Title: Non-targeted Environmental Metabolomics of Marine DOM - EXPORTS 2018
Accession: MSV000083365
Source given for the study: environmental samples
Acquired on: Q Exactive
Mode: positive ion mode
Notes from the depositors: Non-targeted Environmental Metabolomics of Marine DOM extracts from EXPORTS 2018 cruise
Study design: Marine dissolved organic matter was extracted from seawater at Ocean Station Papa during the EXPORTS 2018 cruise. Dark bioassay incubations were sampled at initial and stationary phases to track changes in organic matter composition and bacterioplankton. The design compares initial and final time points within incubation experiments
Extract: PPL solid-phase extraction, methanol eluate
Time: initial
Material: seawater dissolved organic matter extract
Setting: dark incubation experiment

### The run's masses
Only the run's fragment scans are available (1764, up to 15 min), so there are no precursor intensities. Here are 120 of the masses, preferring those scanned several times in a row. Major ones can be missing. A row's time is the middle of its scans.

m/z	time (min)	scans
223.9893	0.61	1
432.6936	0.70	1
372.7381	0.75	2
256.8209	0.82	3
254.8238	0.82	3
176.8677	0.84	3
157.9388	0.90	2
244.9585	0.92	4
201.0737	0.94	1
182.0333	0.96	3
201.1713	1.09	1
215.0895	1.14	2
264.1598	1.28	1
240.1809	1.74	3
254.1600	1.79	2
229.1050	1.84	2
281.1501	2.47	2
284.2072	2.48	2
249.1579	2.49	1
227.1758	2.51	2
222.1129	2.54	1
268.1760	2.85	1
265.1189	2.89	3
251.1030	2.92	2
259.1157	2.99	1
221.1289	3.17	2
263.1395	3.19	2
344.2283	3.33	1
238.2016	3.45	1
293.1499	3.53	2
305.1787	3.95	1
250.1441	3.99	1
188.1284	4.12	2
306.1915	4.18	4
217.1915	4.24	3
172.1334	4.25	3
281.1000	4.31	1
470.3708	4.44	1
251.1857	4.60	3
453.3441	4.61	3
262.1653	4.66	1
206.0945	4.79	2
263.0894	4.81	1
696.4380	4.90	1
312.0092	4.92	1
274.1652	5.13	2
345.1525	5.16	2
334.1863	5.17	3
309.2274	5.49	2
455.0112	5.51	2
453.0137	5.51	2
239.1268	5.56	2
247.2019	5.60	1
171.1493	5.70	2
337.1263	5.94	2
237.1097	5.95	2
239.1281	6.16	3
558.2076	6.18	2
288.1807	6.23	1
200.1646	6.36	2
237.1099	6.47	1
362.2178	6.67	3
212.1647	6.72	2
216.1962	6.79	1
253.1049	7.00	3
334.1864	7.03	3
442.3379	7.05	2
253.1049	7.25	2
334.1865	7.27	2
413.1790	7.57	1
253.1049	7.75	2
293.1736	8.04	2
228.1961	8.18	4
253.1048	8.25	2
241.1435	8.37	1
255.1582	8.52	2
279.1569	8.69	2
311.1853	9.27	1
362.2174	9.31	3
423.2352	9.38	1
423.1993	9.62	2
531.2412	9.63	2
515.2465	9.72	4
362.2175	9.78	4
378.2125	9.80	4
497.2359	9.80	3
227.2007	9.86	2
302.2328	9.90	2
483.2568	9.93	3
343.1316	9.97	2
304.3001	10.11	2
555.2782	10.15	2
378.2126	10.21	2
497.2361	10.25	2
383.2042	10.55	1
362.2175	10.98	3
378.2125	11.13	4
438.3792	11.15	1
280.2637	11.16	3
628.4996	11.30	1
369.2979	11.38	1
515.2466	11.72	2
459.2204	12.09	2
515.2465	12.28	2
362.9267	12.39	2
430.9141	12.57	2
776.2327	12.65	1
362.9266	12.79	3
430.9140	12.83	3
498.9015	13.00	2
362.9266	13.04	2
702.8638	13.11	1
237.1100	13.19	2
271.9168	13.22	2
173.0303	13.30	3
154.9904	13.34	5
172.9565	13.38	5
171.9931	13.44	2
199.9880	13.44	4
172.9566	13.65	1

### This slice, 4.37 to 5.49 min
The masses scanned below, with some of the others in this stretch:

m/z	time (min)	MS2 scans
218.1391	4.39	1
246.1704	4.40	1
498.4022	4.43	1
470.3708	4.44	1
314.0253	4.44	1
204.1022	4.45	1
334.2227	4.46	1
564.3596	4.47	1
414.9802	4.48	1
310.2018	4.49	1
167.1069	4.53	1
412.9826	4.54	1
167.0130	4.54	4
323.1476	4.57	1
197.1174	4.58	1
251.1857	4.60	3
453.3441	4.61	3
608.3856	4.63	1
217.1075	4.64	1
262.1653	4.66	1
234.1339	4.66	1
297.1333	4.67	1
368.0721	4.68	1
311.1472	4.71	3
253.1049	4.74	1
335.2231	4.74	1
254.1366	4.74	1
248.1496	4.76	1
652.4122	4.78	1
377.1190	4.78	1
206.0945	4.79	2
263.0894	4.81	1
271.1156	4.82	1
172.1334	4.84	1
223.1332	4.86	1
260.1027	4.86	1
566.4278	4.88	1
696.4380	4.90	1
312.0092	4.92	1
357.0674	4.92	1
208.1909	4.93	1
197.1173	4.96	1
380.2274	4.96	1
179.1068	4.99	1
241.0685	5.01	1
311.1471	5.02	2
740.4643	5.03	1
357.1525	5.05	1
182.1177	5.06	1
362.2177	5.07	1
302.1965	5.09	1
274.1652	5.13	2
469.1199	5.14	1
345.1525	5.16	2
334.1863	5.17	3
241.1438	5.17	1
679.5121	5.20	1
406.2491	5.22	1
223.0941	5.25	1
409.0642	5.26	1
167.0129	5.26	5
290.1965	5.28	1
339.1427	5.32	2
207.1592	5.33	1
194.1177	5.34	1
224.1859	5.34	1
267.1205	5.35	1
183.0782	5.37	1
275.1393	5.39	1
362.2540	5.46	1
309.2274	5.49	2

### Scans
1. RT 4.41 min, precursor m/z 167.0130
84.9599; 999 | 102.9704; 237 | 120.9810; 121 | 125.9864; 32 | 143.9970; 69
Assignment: Likely inorganic or metal-containing ion.

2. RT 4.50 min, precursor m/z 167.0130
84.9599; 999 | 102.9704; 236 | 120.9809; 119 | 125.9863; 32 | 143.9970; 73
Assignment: Likely inorganic or metal-containing ion.

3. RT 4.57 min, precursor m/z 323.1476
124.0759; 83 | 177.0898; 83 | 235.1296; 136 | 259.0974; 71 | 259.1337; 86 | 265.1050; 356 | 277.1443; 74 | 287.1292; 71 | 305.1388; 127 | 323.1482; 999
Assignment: C15H24NaO6+; most likely C15H24O6 as [M+Na]+. No structure assigned. A better scan would help confirm this.
Assigned peaks:
323.1482 C15H24NaO6+ precursor
265.1050 C12H18NaO5+ loss of C3H6O
177.0898 C9H14NaO2+ loss of C6H10O4

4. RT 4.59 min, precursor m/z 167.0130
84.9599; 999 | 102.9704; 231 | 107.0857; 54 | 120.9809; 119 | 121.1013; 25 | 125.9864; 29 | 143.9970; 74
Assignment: Likely inorganic or metal-containing ion.

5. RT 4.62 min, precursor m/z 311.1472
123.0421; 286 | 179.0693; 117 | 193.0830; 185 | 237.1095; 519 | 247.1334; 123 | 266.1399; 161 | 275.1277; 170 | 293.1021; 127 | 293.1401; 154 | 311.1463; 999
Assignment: Tentative composition C14H24NaO6+.
Assigned peaks:
311.1463 C14H24NaO6+ precursor
237.1095 C11H18NaO4+ loss of C3H6O2
193.0830 C9H14NaO3+ loss of C5H10O3
123.0421 C5H8NaO2+ loss of C9H16O4

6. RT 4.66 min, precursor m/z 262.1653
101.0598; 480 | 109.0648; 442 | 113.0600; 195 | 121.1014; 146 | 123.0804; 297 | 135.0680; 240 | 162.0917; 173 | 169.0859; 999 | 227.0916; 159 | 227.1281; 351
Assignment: Composition C12H24NO5+; not identified further.
Assigned peaks:
227.1281 C12H19O4+ loss of H2O + NH3
169.0859 C9H13O3+
162.0917 C10H12NO+
121.1014 C9H13+
113.0600 C6H9O2+ loss of C6H15NO3
109.0648 C7H9O+
101.0598 C5H9O2+ loss of C7H15NO3

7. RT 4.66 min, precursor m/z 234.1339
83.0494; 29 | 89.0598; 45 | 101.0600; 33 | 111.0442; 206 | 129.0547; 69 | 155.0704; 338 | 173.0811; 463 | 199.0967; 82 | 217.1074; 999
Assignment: Composition C10H20NO5+; not identified further.
Assigned peaks:
217.1074 C10H17O5+ loss of NH3
199.0967 C10H15O4+ loss of H2O + NH3
173.0811 C8H13O4+ loss of C2H7NO
155.0704 C8H11O3+
129.0547 C6H9O3+ loss of C4H11NO2
111.0442 C6H7O2+
89.0598 C4H9O2+ loss of C6H11NO3

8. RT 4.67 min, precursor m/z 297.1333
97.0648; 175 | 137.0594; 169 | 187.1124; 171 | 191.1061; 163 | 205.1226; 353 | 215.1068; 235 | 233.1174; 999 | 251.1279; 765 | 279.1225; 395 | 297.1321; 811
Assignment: C15H21O6+; most likely C15H20O6 as [M+H]+. No structure assigned.
Assigned peaks:
297.1321 C15H21O6+ precursor
279.1225 C15H19O5+ loss of H2O
251.1279 C14H19O4+ loss of CH2O2
233.1174 C14H17O3+ loss of CH2O2 + H2O
215.1068 C14H15O2+
205.1226 C13H17O2+ loss of C2H4O4
191.1061 C12H15O2+ loss of C3H6O4
187.1124 C13H15O+ loss of C2H6O5
137.0594 C8H9O2+ loss of C7H12O4
97.0648 C6H9O+

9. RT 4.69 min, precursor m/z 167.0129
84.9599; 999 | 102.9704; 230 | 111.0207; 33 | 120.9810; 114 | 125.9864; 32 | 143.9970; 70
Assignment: Likely inorganic or metal-containing ion.

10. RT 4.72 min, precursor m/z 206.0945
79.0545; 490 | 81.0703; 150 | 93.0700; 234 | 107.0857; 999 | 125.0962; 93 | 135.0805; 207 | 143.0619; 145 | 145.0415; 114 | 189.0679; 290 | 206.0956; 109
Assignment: Composition C9H17ClNO2+; not identified further.
Assigned peaks:
206.0956 C9H17ClNO2+ precursor
189.0679 C9H14ClO2+ loss of NH3
145.0415 C7H10ClO+ loss of C2H7NO
143.0619 C8H12Cl+ loss of CH5NO2
125.0962 C8H13O+ loss of CH4ClNO
107.0857 C8H11+
93.0700 C7H9+
81.0703 C6H9+ loss of C3H8ClNO2
79.0545 C6H7+

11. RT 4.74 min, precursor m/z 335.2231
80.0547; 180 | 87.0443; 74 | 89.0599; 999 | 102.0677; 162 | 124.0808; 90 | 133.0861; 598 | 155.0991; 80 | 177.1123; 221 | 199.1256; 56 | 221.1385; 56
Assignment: C20H31O4+; most likely C20H30O4 as [M+H]+. No structure assigned.
Candidates for C20H30O4 [M+H]+, with the chance of each:
Prostaglandin J2, CCCCCC(O)C=CC1C(=O)C=CC1CC=CCCCC(=O)O, p=0.28
other, p=0.72
Assigned peaks:
87.0443 C4H7O2+

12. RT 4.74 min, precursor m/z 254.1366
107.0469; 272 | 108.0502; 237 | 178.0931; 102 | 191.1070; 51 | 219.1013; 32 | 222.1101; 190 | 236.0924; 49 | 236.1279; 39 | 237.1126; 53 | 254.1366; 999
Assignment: Tentative composition C11H21NNaO4+.

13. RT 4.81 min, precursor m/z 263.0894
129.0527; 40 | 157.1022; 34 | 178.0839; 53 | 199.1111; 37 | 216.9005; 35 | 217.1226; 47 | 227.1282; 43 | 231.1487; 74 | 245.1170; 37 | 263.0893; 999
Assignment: Composition C12H16NaO5+; not identified further. Another ion of the same compound would help confirm this.

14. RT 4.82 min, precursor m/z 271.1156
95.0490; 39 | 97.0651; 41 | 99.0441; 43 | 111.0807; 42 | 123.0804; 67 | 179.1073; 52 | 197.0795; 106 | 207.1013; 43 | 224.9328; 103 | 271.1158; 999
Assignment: C11H20NaO6+; most likely C11H20O6 as [M+Na]+. No structure assigned. Another ion of the same compound would help confirm this.
Assigned peaks:
271.1158 C11H20NaO6+ precursor
197.0795 C8H14NaO4+ loss of C3H6O2
179.1073 C11H15O2+
111.0807 C7H11O+ loss of C4H9NaO5
99.0441 C5H7O2+ loss of C6H13NaO4
97.0651 C6H9O+ loss of C5H11NaO5
95.0490 C6H7O+

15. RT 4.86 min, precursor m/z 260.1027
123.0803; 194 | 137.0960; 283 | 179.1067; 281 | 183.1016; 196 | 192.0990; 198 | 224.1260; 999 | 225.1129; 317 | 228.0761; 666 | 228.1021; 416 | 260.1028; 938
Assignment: Precursor loses CH4O to 228.0761, HCl to 224.1260. Fragments with one fitting formula: 137.0960 C9H13O+. No formula scored well. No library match.

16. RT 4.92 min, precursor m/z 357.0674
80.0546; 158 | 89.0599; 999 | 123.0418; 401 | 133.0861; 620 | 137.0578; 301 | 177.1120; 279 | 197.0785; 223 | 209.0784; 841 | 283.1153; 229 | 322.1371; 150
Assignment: Fragments with one fitting formula: 133.0861 C6H13O3+, 89.0599 C4H9O2+. Possible markers: 133.0861 (polyethylene glycol unit), 89.0599 (polyethylene glycol unit). No formula scored well. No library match.

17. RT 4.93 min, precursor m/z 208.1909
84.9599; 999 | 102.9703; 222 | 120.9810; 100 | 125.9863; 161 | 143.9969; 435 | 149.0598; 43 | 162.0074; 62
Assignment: Tentative composition C10H26NO3+. The call may need more than this one scan. Some main peaks are unassigned, so the spectrum may be mixed.

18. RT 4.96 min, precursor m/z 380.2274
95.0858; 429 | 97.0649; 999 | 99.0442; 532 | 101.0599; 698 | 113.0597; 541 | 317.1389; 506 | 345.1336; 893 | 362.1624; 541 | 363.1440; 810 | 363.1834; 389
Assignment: Fragments with one fitting formula: 113.0597 C6H9O2+, 101.0599 C5H9O2+, 99.0442 C5H7O2+, 97.0649 C6H9O+, 95.0858 C7H11+. No formula scored well. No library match.

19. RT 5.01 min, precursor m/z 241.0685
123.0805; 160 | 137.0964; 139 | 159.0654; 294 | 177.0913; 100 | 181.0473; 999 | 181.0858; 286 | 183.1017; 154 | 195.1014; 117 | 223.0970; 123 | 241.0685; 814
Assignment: [M+Na]+ of C9H14O6; best candidate, uncertain: triacetin, CC(=O)OCC(COC(C)=O)OC(C)=O.
Candidates for C9H14O6 [M+Na]+, with the chance of each:
triacetin, CC(=O)OCC(COC(C)=O)OC(C)=O, p=0.57
3-acetyloxy-2-(acetyloxymethyl)-2-methylpropanoic acid, CC(=O)OCC(C)(COC(C)=O)C(=O)O, p=0.03
other, p=0.40
Assigned peaks:
241.0685 C9H14NaO6+ precursor
181.0473 C7H10NaO4+ loss of C2H4O2
159.0654 C7H11O4+ loss of C2H3NaO2

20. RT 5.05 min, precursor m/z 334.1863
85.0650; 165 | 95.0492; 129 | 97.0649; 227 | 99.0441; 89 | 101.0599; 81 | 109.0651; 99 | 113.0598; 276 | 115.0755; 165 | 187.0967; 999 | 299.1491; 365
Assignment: C15H28NO7+; most likely C15H24O7 as [M+NH4]+. No structure assigned.
Assigned peaks:
299.1491 C15H23O6+ loss of H2O + NH3
187.0967 C9H15O4+ loss of C6H13NO3
115.0755 C6H11O2+
113.0598 C6H9O2+
109.0651 C7H9O+
101.0599 C5H9O2+
99.0441 C5H7O2+
97.0649 C6H9O+
95.0492 C6H7O+
85.0650 C5H9O+

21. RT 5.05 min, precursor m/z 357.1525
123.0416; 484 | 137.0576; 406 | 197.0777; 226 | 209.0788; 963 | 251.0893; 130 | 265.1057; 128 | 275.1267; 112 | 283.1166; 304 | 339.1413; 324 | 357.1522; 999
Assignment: Tentative composition C15H26NaO8+.
Assigned peaks:
357.1522 C15H26NaO8+ precursor
339.1413 C15H24NaO7+ loss of H2O
283.1166 C12H20NaO6+ loss of C3H6O2
265.1057 C12H18NaO5+ loss of C3H8O3
251.0893 C11H16NaO5+ loss of C4H10O3
209.0788 C9H14NaO4+ loss of C6H12O4
197.0777 C8H14NaO4+ loss of C7H12O4
137.0576 C6H10NaO2+
123.0416 C5H8NaO2+

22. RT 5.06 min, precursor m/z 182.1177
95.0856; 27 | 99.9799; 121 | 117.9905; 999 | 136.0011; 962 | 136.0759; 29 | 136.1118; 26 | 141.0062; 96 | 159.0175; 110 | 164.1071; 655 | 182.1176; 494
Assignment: C10H16NO2+; most likely C10H15NO2 as [M+H]+. No structure assigned. Some main peaks are unassigned, so the spectrum may be mixed.

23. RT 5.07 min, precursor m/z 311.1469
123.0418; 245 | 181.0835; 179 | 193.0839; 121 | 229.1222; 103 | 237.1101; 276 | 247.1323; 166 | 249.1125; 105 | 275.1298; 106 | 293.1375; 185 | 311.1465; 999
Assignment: Tentative composition C14H24NaO6+.
Assigned peaks:
311.1465 C14H24NaO6+ precursor
237.1101 C11H18NaO4+ loss of C3H6O2
193.0839 C9H14NaO3+ loss of C5H10O3
181.0835 C8H14NaO3+ loss of C6H10O3
123.0418 C5H8NaO2+ loss of C9H16O4

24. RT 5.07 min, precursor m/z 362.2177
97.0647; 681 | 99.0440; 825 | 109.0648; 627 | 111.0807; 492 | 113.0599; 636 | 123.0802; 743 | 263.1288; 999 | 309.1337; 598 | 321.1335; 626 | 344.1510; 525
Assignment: Tentative composition C17H32NO7+.
Assigned peaks:
263.1288 C15H19O4+
113.0599 C6H9O2+
111.0807 C7H11O+
109.0648 C7H9O+
99.0440 C5H7O2+
97.0647 C6H9O+

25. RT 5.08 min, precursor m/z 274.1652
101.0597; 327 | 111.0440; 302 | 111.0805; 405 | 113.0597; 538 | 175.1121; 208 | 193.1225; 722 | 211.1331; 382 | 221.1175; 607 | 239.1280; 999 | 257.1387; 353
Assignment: C13H24NO5+; most likely C13H20O5 as [M+NH4]+. No structure assigned.
Candidates for C13H20O5 [M+NH4]+, with the chance of each:
CC1CC(C)(C2OC(=O)C(C)C(O)C2C)OC1=O, p=0.37
CC(=O)C1(C)CC2(O)CC(C)(C(C)=O)OC2(C)O1, p=0.08
other, p=0.55
Assigned peaks:
257.1387 C13H21O5+ loss of NH3
239.1280 C13H19O4+ loss of H2O + NH3
221.1175 C13H17O3+ loss of 2 H2O + NH3
211.1331 C12H19O3+ loss of CH5NO2
193.1225 C12H17O2+
175.1121 C12H15O+
113.0597 C6H9O2+ loss of C7H15NO3
111.0805 C7H11O+ loss of C6H13NO4
111.0440 C6H7O2+ loss of C7H17NO3
101.0597 C5H9O2+ loss of C8H15NO3

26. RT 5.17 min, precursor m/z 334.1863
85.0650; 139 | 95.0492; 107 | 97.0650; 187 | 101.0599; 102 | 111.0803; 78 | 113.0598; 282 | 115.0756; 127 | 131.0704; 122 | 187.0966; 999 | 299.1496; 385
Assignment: C15H28NO7+; most likely C15H24O7 as [M+NH4]+. No structure assigned.
Assigned peaks:
299.1496 C15H23O6+ loss of H2O + NH3
187.0966 C9H15O4+ loss of C6H13NO3
131.0704 C6H11O3+
115.0756 C6H11O2+
113.0598 C6H9O2+
111.0803 C7H11O+
101.0599 C5H9O2+
97.0650 C6H9O+
95.0492 C6H7O+
85.0650 C5H9O+

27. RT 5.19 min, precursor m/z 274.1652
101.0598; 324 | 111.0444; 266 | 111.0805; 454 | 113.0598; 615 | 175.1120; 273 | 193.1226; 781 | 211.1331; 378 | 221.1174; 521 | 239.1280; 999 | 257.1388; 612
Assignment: C13H24NO5+; most likely C13H20O5 as [M+NH4]+. No structure assigned.
Candidates for C13H20O5 [M+NH4]+, with the chance of each:
CC1CC(C)(C2OC(=O)C(C)C(O)C2C)OC1=O, p=0.37
CC(=O)C1(C)CC2(O)CC(C)(C(C)=O)OC2(C)O1, p=0.08
other, p=0.55
Assigned peaks:
257.1388 C13H21O5+ loss of NH3
239.1280 C13H19O4+ loss of H2O + NH3
221.1174 C13H17O3+ loss of 2 H2O + NH3
211.1331 C12H19O3+ loss of CH5NO2
193.1226 C12H17O2+
175.1120 C12H15O+
113.0598 C6H9O2+ loss of C7H15NO3
111.0805 C7H11O+ loss of C6H13NO4
111.0444 C6H7O2+ loss of C7H17NO3
101.0598 C5H9O2+ loss of C8H15NO3

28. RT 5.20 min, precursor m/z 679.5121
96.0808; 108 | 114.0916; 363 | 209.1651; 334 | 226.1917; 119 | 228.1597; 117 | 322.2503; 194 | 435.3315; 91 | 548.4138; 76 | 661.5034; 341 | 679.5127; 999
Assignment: Composition C36H67N6O6+; not identified further.
Assigned peaks:
679.5127 C36H67N6O6+ precursor
661.5034 C36H65N6O5+ loss of H2O
228.1597 C12H22NO3+
226.1917 C12H24N3O+
209.1651 C12H21N2O+
114.0916 C6H12NO+
96.0808 C6H10N+

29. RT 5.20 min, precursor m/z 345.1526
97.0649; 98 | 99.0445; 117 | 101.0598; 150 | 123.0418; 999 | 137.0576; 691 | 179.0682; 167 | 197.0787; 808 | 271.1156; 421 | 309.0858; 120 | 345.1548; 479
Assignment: C14H26NaO8+; most likely C14H26O8 as [M+Na]+. No structure assigned.
Assigned peaks:
345.1548 C14H26NaO8+ precursor
271.1156 C11H20NaO6+ loss of C3H6O2
197.0787 C8H14NaO4+ loss of C6H12O4
179.0682 C8H12NaO3+ loss of C6H14O5
137.0576 C6H10NaO2+
123.0418 C5H8NaO2+
101.0598 C5H9O2+
99.0445 C5H7O2+
97.0649 C6H9O+

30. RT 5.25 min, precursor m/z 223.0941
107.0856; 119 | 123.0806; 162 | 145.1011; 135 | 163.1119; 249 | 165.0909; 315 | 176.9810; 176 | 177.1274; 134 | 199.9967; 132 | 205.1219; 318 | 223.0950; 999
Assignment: Tentative composition C10H16NaO4+.
Assigned peaks:
223.0950 C10H16NaO4+ precursor
165.0909 C10H13O2+
107.0856 C8H11+ loss of C2H5NaO4

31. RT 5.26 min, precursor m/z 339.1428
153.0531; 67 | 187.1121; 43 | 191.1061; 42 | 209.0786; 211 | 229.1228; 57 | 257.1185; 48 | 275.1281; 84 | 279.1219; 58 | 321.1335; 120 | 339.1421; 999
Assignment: Precursor loses C2H4O2 to 279.1219. No formula scored well. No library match.

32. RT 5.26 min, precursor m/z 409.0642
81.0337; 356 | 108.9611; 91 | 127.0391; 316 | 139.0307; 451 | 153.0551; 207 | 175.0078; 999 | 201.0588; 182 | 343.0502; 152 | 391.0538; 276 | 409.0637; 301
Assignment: Formula C14H10F2N8O3S ([M+H]+), rings plus double bonds: 13. No structure assigned.
Assigned peaks:
409.0637 C14H11F2N8O3S+ precursor
391.0538 C14H9F2N8O2S+ loss of H2O
343.0502 C13H5F2N8O2+
201.0588 C7H7F2N4O+

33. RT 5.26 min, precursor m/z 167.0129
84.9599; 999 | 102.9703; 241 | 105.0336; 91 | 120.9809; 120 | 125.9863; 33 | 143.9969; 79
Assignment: Likely inorganic or metal-containing ion.

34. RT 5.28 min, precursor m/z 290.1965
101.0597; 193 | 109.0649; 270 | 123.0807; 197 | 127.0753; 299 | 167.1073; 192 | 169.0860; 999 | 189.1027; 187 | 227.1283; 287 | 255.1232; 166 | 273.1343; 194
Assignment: Tentative composition C14H28NO5+.

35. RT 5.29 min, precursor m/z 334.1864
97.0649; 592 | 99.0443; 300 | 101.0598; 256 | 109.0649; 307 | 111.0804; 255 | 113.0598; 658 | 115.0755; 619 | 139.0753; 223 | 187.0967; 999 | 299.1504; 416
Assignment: C15H28NO7+; most likely C15H24O7 as [M+NH4]+. No structure assigned.
Assigned peaks:
299.1504 C15H23O6+ loss of H2O + NH3
187.0967 C9H15O4+ loss of C6H13NO3
139.0753 C8H11O2+ loss of C7H17NO5
115.0755 C6H11O2+
113.0598 C6H9O2+
111.0804 C7H11O+
109.0649 C7H9O+
101.0598 C5H9O2+
99.0443 C5H7O2+
97.0649 C6H9O+

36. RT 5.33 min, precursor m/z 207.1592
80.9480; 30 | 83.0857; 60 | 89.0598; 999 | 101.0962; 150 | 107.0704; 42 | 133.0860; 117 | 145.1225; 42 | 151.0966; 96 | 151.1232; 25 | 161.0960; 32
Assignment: Triethylene glycol monobutyl ether, CCCCOCCOCCOCCO; C10H22O4, [M+H]+. No standard was run.
Candidates for C10H22O4 [M+H]+, with the chance of each:
Triethylene glycol monobutyl ether, CCCCOCCOCCOCCO, p=0.96
other, p=0.04
Assigned peaks:
151.0966 C6H15O4+ from *OCCOCCOCCO
145.1225 C8H17O2+ from *CCOCCOCCCC
133.0860 C6H13O3+ from *CCOCCOCCO
107.0704 C4H11O3+ from *OCCOCCO
101.0962 C6H13O+ from *CCOCCCC
89.0598 C4H9O2+ from *CCOCCO
83.0857 C6H11+

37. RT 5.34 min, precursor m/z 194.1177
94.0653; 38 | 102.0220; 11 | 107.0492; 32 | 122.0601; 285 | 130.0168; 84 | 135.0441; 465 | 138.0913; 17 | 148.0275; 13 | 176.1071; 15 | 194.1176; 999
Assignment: Composition C11H16NO2+; not identified further.
Assigned peaks:
194.1176 C11H16NO2+ precursor
135.0441 C8H7O2+ loss of C3H9N
122.0601 C7H8NO+ loss of C4H8O
107.0492 C7H7O+ loss of C4H9NO
94.0653 C6H8N+ loss of C5H8O2

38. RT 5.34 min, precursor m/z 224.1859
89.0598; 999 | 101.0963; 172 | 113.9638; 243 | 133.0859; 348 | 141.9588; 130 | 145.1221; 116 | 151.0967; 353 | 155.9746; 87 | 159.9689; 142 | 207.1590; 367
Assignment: Comes out with scan 36, and together they fit one molecule, C10H22O4, as [M+H]+ there and [M+NH4]+ here. Triethylene glycol monobutyl ether, CCCCOCCOCCOCCO; C10H22O4, [M+NH4]+. No standard was run.
Candidates for C10H22O4 [M+NH4]+, with the chance of each:
Triethylene glycol monobutyl ether, CCCCOCCOCCOCCO, p=0.98
other, p=0.02
Assigned peaks:
207.1590 C10H23O4+ loss of NH3
151.0967 C6H15O4+ from *OCCOCCOCCO
145.1221 C8H17O2+ from *CCOCCOCCCC
101.0963 C6H13O+ from *CCOCCCC
89.0598 C4H9O2+ from *CCOCCO

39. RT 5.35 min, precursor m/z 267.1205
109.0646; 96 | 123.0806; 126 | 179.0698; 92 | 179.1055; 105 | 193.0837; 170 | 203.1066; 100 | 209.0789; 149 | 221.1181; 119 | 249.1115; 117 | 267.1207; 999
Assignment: Tentative composition C12H20NaO5+.
Assigned peaks:
267.1207 C12H20NaO5+ precursor
209.0789 C9H14NaO4+ loss of C3H6O
193.0837 C9H14NaO3+ loss of C3H6O2
179.0698 C10H11O3+
109.0646 C7H9O+ loss of C5H11NaO4

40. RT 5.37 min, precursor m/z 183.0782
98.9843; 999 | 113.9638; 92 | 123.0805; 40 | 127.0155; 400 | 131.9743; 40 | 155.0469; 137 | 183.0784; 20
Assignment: Triethyl phosphate, CCOP(=O)(OCC)OCC; C6H15O4P, [M+H]+. No standard was run.
Candidates for C6H15O4P [M+H]+, with the chance of each:
Triethyl phosphate, CCOP(=O)(OCC)OCC, p=0.98
other, p=0.02
Assigned peaks:
183.0784 C6H16O4P+ precursor
155.0469 C4H12O4P+ loss of C2H4
127.0155 C2H8O4P+ loss of C4H8
98.9843 H4O4P+ loss of C6H12

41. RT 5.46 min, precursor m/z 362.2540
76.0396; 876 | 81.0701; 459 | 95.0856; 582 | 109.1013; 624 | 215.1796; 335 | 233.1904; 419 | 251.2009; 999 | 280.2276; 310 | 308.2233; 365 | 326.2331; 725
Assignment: C18H36NO6+; most likely C18H35NO6 as [M+H]+. No structure assigned.
Candidates for C18H35NO6 [M+H]+, with the chance of each:
O=C(O)CNC(=O)CCCCCCCC(O)C(O)CCCCCCO (in silico), p=0.16
other, p=0.84
Assigned peaks:
326.2331 C18H32NO4+ loss of 2 H2O
308.2233 C18H30NO3+ loss of 3 H2O
280.2276 C17H30NO2+
251.2009 C16H27O2+
233.1904 C16H25O+
215.1796 C16H23+
109.1013 C8H13+
95.0856 C7H11+
81.0701 C6H9+
76.0396 C2H6NO2+

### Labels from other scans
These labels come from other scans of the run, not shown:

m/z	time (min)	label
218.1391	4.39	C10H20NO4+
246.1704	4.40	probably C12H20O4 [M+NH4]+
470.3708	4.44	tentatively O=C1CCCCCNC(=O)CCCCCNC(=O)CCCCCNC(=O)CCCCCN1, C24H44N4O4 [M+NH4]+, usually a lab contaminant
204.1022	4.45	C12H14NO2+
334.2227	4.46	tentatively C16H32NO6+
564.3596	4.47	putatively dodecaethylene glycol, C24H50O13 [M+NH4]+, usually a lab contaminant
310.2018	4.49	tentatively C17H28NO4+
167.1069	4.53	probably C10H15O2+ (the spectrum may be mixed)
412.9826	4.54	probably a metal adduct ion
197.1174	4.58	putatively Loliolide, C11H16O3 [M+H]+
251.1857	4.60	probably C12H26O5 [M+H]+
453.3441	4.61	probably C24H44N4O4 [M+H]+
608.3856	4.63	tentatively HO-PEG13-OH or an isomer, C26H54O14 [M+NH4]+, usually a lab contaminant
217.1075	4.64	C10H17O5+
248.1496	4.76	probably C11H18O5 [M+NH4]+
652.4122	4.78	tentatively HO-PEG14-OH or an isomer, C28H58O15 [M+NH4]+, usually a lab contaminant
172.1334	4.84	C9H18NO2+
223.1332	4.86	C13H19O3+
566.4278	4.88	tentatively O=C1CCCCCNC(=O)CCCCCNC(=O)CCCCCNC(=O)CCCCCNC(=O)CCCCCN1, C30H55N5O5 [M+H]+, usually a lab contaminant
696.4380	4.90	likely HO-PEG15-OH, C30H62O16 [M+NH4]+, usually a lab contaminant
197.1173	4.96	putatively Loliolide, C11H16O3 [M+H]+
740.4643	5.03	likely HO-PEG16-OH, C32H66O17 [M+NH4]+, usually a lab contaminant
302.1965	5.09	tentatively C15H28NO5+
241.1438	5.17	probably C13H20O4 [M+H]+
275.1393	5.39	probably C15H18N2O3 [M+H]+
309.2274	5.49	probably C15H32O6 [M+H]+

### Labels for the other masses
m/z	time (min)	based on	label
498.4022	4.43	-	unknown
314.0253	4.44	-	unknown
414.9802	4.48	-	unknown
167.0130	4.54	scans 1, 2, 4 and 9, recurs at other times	probably an inorganic or metal-containing ion (perhaps background, or a peak's tail)
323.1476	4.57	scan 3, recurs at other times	probably C15H24O6 [M+Na]+ (perhaps background, or a peak's tail)
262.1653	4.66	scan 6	C12H24NO5+
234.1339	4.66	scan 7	C10H20NO5+
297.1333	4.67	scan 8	probably C15H20O6 [M+H]+
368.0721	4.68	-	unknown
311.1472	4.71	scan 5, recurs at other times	tentatively C14H24NaO6+ (perhaps background, or a peak's tail)
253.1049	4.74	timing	probably [M+Na]+ of the molecule that gives 248.1496 (C11H18O5)
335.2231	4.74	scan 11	probably C20H30O4 [M+H]+
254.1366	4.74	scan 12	tentatively C11H21NNaO4+
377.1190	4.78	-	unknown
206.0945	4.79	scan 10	C9H17ClNO2+
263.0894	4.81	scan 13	probably C12H16NaO5+
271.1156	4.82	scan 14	probably C11H20O6 [M+Na]+
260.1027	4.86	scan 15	unknown
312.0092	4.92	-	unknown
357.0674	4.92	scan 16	unknown
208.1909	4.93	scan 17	tentatively C10H26NO3+ (the spectrum may be mixed)
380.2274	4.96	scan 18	unknown
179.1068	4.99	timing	probably [M+H-H2O]+ of the molecule that gives 197.1173 (putatively Loliolide)
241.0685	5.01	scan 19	tentatively triacetin, C9H14O6 [M+Na]+
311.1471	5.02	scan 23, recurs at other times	tentatively C14H24NaO6+ (perhaps background, or a peak's tail)
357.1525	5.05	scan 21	tentatively C15H26NaO8+
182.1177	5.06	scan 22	probably C10H15NO2 [M+H]+ (the spectrum may be mixed)
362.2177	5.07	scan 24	tentatively C17H32NO7+
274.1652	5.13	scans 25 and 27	probably C13H20O5 [M+NH4]+
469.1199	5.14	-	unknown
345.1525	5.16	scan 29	probably C14H26O8 [M+Na]+
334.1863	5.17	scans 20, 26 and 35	probably C15H24O7 [M+NH4]+
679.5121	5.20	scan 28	C36H67N6O6+
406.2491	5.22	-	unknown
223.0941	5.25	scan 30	tentatively C10H16NaO4+
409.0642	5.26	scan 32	probably C14H10F2N8O3S [M+H]+
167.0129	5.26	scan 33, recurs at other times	probably an inorganic or metal-containing ion (perhaps background, or a peak's tail)
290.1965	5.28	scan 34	tentatively C14H28NO5+
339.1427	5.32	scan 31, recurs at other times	unknown (perhaps background, or a peak's tail)
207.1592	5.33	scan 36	Triethylene glycol monobutyl ether, C10H22O4 [M+H]+, usually a lab contaminant
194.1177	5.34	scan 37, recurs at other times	C11H16NO2+ (perhaps background, or a peak's tail)
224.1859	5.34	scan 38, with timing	probably [M+NH4]+ of the molecule that gives 207.1592 (Triethylene glycol monobutyl ether), usually a lab contaminant
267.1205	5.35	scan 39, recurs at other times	tentatively C12H20NaO5+ (perhaps background, or a peak's tail)
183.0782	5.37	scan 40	Triethyl phosphate, C6H15O4P [M+H]+, usually a lab contaminant
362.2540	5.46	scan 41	probably C18H35NO6 [M+H]+

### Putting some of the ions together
- At 4.76 min, 2 masses probably come from one molecule, C11H18O5: 248.1496 [M+NH4]+ and 253.1049 [M+Na]+.
- At 4.96 min, 2 masses probably come from one molecule, putatively Loliolide (C11H16O3): 197.1173 [M+H]+ and 179.1068 [M+H-H2O]+.
- At 5.33 min, 2 masses probably come from one molecule, Triethylene glycol monobutyl ether (C10H22O4), usually a lab contaminant: 207.1592 [M+H]+ and 224.1859 [M+NH4]+.